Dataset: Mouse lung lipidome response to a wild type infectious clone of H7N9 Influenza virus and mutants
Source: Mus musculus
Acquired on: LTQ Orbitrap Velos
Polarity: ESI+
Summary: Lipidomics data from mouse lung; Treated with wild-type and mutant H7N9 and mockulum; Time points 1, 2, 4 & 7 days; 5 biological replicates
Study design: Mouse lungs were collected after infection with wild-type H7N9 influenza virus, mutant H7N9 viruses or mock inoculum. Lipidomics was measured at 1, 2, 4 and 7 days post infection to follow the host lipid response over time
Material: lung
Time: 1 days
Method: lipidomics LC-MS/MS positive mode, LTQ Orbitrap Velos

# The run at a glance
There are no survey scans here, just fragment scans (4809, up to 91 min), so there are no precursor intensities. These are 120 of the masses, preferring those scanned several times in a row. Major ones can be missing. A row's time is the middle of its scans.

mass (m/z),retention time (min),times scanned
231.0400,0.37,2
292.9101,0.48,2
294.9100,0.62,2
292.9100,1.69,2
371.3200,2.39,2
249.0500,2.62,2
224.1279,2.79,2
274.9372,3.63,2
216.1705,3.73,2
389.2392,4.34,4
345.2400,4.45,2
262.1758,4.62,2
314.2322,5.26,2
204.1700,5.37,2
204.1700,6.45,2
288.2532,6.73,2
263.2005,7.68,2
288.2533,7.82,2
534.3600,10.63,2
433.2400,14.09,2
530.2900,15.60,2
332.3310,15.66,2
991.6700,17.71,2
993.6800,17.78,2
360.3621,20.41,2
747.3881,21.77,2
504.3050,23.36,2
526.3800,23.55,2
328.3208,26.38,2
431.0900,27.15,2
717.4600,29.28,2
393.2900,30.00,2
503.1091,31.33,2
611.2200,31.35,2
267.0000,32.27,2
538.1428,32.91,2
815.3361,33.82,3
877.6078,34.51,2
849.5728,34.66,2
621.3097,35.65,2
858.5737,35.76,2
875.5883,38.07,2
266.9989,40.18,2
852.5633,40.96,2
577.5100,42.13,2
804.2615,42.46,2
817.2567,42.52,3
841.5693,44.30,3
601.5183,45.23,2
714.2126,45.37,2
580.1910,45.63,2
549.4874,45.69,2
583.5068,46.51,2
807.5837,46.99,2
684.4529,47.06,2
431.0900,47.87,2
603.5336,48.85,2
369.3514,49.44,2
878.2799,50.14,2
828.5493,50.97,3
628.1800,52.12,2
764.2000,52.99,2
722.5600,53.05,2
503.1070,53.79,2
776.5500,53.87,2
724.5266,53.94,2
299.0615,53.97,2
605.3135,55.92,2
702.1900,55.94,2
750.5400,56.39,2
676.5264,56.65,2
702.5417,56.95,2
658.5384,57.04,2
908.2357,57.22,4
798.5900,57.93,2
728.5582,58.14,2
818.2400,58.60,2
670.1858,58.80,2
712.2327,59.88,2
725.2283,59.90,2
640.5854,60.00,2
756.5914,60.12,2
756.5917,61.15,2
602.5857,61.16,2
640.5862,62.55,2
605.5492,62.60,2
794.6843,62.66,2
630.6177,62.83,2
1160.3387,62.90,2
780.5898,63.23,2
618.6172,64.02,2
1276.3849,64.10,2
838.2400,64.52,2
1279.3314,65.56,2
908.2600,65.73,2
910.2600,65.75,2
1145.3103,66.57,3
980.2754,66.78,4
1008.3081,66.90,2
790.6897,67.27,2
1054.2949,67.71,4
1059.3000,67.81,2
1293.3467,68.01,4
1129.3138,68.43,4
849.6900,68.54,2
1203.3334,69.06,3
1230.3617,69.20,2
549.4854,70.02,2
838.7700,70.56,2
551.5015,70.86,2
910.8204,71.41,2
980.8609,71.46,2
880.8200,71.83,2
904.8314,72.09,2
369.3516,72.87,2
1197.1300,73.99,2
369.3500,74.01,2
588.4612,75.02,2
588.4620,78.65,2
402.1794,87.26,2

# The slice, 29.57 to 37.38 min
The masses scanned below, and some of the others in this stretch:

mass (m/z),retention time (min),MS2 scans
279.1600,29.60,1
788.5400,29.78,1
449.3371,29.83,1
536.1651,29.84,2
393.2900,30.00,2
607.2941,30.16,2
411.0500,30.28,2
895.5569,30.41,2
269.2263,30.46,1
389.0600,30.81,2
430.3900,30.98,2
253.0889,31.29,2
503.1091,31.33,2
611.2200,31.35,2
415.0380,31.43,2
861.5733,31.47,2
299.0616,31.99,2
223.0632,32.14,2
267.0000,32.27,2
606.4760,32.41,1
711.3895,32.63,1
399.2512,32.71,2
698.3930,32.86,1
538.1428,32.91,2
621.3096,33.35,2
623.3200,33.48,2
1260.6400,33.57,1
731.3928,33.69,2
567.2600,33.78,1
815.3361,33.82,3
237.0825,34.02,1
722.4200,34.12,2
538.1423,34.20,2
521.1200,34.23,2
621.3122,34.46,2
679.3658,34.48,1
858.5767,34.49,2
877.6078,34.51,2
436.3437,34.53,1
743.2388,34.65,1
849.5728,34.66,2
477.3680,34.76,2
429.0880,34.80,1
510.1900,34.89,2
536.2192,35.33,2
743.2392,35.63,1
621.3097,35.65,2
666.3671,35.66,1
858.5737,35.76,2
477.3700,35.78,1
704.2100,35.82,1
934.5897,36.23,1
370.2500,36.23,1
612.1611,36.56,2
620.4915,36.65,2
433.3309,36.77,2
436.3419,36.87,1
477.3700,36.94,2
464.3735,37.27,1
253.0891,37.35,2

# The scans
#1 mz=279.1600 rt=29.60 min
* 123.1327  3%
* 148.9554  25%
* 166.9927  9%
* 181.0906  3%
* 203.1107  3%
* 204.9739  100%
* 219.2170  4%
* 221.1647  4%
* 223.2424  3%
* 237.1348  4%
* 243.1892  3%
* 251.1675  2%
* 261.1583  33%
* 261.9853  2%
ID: Ion formula probably C16H23O4+. This scan alone may not settle the call. Much of the strong signal is not assigned to this ion.

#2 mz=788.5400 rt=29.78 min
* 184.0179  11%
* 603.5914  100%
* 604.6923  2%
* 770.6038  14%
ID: Ion formula probably C42H79NO10P+.

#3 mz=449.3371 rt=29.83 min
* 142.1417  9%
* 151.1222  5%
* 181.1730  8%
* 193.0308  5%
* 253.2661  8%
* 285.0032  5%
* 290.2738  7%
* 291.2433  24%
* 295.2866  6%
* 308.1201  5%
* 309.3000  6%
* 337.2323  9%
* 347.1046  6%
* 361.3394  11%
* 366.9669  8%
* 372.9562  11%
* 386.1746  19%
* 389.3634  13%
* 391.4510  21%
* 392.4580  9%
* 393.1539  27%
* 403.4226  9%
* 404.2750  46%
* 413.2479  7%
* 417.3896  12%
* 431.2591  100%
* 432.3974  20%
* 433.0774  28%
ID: Ion formula probably C26H45N2O4+. This scan alone may not settle the call. Much of the strong signal is not assigned to this ion.

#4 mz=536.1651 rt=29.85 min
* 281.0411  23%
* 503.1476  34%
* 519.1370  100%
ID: Likely siloxane background ion. This scan alone may not settle the call. Estimated probability 0.93.

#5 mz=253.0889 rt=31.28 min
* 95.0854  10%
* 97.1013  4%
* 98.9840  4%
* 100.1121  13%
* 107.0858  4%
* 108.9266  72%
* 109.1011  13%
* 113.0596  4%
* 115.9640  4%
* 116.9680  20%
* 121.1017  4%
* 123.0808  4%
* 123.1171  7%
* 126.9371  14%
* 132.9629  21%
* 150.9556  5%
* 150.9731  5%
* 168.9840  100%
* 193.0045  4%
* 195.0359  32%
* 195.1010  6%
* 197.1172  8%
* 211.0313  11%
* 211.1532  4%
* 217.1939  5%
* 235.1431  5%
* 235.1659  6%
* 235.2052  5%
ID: Low-mass fragments fit 123.1171 C9H15+, 109.1011 C8H13+, 95.0854 C7H11+.

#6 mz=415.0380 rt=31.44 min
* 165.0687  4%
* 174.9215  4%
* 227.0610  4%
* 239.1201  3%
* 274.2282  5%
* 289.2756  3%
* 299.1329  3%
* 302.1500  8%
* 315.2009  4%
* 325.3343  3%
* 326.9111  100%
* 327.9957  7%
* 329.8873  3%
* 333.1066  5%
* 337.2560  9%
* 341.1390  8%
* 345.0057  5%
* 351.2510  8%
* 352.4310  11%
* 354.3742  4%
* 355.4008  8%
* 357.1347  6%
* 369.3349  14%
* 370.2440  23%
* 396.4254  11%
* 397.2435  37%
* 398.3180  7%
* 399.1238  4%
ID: Likely inorganic or metal-containing ion. This scan alone may not settle the call. Estimated probability 0.77.

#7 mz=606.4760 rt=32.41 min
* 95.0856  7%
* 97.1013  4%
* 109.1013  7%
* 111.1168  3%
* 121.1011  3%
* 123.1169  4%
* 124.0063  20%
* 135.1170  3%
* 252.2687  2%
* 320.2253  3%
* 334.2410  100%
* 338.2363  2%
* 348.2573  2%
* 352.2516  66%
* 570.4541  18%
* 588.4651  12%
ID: Likely formula C33H67NO6S ([M+H]+, ion C33H68NO6S+). Estimated probability 0.85. Likely class: Fatty Acyls.
Structure candidates for C33H67NO6S [M+H]+, most likely first: CC(C)CCCCCCCCCCCC(O)C(=O)NC(CS(=O)(=O)O)C(O)CCCCCCCCCCCC(C)C (in silico) 0.07 | CCCCCCCCCCCCCCC(O)C(=O)NC(CS(=O)(=O)O)C(O)CCCCCCCCCCCCCC 0.04 | other 0.89
Peak formulas, by exact mass: 588.4651 C33H66NO5S+ loss of H2O | 570.4541 C33H64NO4S+ loss of 2 H2O | 352.2516 C17H38NO4S+ | 334.2410 C17H36NO3S+ | 124.0063 C2H6NO3S+ | 109.1013 C8H13+ | 97.1013 C7H13+ | 95.0856 C7H11+

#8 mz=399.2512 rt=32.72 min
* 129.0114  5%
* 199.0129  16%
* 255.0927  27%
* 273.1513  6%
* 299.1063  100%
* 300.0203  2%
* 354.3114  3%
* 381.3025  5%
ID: Ion formula C18H40O7P+; adduct and structure open. This scan alone may not settle the call. Much of the strong signal is not assigned to this ion.

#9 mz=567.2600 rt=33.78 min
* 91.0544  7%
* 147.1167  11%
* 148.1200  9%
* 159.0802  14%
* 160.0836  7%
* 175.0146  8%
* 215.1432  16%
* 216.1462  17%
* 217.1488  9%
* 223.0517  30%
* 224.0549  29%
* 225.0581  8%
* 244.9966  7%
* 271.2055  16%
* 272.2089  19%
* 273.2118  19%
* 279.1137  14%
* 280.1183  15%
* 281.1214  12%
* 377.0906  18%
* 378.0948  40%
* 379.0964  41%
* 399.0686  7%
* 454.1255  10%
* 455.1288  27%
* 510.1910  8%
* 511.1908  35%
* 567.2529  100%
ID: Low-mass fragments fit 147.1167 C11H15+, 91.0544 C7H7+. Possible markers: 91.0544 (benzyl or tropylium).

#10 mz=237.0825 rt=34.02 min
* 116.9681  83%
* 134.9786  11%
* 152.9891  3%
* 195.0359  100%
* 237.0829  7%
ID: Likely inorganic or metal-containing ion. Estimated probability 0.93.

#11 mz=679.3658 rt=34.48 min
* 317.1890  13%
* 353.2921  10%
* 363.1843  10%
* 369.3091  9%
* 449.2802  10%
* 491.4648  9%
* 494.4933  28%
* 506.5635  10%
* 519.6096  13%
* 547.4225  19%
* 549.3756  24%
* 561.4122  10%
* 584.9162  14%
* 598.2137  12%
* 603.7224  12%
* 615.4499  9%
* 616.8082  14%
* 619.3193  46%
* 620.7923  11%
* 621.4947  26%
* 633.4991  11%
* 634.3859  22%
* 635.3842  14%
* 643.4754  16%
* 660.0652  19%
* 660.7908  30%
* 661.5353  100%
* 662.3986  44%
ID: Ion formula probably C34H56NaO12+. Much of the strong signal is not assigned to this ion.

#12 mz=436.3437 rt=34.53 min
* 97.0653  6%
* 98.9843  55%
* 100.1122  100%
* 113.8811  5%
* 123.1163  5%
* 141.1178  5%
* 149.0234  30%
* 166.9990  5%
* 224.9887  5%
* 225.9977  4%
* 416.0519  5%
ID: Low-mass fragments fit 123.1163 C9H15+, 100.1122 C6H14N+, 97.0653 C6H9O+.

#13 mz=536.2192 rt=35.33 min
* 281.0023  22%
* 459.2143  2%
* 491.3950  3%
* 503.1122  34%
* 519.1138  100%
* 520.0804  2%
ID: Likely siloxane background ion. This scan alone may not settle the call. Estimated probability 0.93.

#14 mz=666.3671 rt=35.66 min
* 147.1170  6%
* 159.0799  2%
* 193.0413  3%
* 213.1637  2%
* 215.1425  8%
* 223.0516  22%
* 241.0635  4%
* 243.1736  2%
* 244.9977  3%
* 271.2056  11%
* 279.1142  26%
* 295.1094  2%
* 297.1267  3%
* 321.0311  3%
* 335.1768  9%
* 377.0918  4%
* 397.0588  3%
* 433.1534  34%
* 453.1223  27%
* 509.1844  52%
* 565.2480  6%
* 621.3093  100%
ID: Precursor loses C2H7N to 621.3093. Low-mass fragments fit 147.1170 C11H15+. Candidate ion formulas, none certain: C35H58NO7P2+, score 0.25.

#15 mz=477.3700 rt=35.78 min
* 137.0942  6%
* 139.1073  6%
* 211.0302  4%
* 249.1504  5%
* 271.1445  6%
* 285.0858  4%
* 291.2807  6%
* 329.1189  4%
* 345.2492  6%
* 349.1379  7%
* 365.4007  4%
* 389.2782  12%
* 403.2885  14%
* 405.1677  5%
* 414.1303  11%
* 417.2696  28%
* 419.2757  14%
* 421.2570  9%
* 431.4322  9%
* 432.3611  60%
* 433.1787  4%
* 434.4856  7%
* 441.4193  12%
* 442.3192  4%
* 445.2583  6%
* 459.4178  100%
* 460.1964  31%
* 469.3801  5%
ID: Ion formula probably C28H49N2O4+. This scan alone may not settle the call. Much of the strong signal is not assigned to this ion.

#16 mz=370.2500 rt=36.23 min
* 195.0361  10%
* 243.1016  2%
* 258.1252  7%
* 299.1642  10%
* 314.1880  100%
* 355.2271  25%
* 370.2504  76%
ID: Precursor loses C4H8 to 314.1880. Candidate ion formulas, none certain: C20H37NO3P+, score 0.12.

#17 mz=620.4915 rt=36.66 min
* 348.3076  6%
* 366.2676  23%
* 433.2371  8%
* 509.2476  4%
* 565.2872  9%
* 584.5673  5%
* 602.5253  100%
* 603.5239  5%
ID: Ion formula C34H70NO6S+; adduct and structure open. This scan alone may not settle the call. Much of the strong signal is not assigned to this ion.

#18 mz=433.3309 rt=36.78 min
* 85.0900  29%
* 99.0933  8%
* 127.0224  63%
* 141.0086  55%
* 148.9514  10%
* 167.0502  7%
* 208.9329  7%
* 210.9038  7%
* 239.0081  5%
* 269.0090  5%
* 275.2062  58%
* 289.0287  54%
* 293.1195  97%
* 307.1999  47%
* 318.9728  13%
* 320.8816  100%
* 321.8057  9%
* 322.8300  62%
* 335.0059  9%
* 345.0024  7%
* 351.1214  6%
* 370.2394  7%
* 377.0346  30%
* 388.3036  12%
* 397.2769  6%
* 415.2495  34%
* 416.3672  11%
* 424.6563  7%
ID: Ion formula probably C27H45O4+. Much of the strong signal is not assigned to this ion.

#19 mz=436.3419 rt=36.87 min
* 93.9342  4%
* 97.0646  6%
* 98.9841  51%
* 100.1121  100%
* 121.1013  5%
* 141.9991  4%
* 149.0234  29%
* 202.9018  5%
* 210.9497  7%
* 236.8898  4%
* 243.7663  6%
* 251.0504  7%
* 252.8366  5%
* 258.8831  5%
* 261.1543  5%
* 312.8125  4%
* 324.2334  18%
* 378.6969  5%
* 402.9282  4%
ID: Low-mass fragments fit 121.1013 C9H13+, 100.1121 C6H14N+.

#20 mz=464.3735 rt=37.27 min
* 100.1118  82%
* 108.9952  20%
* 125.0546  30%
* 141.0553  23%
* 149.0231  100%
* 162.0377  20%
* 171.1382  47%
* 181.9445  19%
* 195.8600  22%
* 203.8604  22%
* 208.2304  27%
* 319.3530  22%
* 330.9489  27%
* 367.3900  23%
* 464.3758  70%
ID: Ion formula C28H50NO4+; adduct and structure open. Estimated probability 0.92. Likely class: Benzene and substituted derivatives.
Peak formulas, by exact mass: 464.3758 precursor | 171.1382 C10H19O2+ | 149.0231 C8H5O3+ | 141.0553 C7H9O3+ | 100.1118 C6H14N+

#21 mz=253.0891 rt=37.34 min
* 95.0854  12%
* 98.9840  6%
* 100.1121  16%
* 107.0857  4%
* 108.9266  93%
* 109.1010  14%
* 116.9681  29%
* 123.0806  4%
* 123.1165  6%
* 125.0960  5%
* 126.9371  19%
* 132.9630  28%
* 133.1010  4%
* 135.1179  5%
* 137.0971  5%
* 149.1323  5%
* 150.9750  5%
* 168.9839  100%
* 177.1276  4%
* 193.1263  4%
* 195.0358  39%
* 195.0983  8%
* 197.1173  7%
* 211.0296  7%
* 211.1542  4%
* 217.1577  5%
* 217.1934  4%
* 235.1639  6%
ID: Low-mass fragments fit 123.1165 C9H15+, 109.1010 C8H13+, 95.0854 C7H11+.

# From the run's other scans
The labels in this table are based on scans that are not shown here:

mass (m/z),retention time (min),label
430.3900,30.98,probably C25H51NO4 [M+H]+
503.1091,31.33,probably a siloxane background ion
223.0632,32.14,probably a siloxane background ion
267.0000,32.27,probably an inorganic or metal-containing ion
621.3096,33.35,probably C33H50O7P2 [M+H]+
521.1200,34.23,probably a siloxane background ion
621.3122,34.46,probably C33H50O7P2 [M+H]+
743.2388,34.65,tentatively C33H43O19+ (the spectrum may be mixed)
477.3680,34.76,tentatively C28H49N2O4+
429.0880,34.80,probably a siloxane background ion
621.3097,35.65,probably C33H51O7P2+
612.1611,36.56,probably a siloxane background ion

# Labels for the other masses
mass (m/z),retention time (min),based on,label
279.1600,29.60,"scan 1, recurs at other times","tentatively C16H23O4+ (the spectrum may be mixed) (perhaps background, or a peak's tail)"
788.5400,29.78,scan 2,tentatively C42H79NO10P+
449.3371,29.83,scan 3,tentatively C26H45N2O4+ (the spectrum may be mixed)
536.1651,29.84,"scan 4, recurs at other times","probably a siloxane background ion (perhaps background, or a peak's tail)"
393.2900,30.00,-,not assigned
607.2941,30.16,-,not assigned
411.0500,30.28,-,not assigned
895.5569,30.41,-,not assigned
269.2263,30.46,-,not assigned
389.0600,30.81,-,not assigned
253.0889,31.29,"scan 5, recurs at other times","not assigned (perhaps background, or a peak's tail)"
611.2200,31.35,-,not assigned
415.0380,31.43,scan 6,probably an inorganic or metal-containing ion
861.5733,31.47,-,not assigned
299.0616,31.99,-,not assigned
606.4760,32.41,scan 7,probably C33H67NO6S [M+H]+
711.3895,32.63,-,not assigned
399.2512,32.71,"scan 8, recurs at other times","probably C18H40O7P+ (the spectrum may be mixed) (perhaps background, or a peak's tail)"
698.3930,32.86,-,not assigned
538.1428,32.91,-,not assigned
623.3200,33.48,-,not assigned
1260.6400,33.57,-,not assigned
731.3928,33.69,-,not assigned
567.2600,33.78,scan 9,not assigned
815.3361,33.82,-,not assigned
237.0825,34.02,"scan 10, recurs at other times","probably an inorganic or metal-containing ion (perhaps background, or a peak's tail)"
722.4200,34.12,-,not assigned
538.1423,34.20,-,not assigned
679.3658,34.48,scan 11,tentatively C34H56NaO12+ (the spectrum may be mixed)
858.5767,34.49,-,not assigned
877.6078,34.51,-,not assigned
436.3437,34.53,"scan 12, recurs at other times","not assigned (perhaps background, or a peak's tail)"
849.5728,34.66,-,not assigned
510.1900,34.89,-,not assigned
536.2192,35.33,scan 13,probably a siloxane background ion
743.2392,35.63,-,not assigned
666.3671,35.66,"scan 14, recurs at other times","not assigned (perhaps background, or a peak's tail)"
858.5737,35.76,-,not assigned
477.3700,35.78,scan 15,tentatively C28H49N2O4+ (the spectrum may be mixed)
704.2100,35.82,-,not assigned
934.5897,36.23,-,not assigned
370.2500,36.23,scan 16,not assigned
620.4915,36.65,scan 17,probably C34H70NO6S+ (the spectrum may be mixed)
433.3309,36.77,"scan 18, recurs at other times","tentatively C27H45O4+ (the spectrum may be mixed) (perhaps background, or a peak's tail)"
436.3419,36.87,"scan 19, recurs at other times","not assigned (perhaps background, or a peak's tail)"
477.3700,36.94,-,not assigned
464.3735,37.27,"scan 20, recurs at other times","C28H50NO4+ (perhaps background, or a peak's tail)"
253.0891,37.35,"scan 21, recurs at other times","not assigned (perhaps background, or a peak's tail)"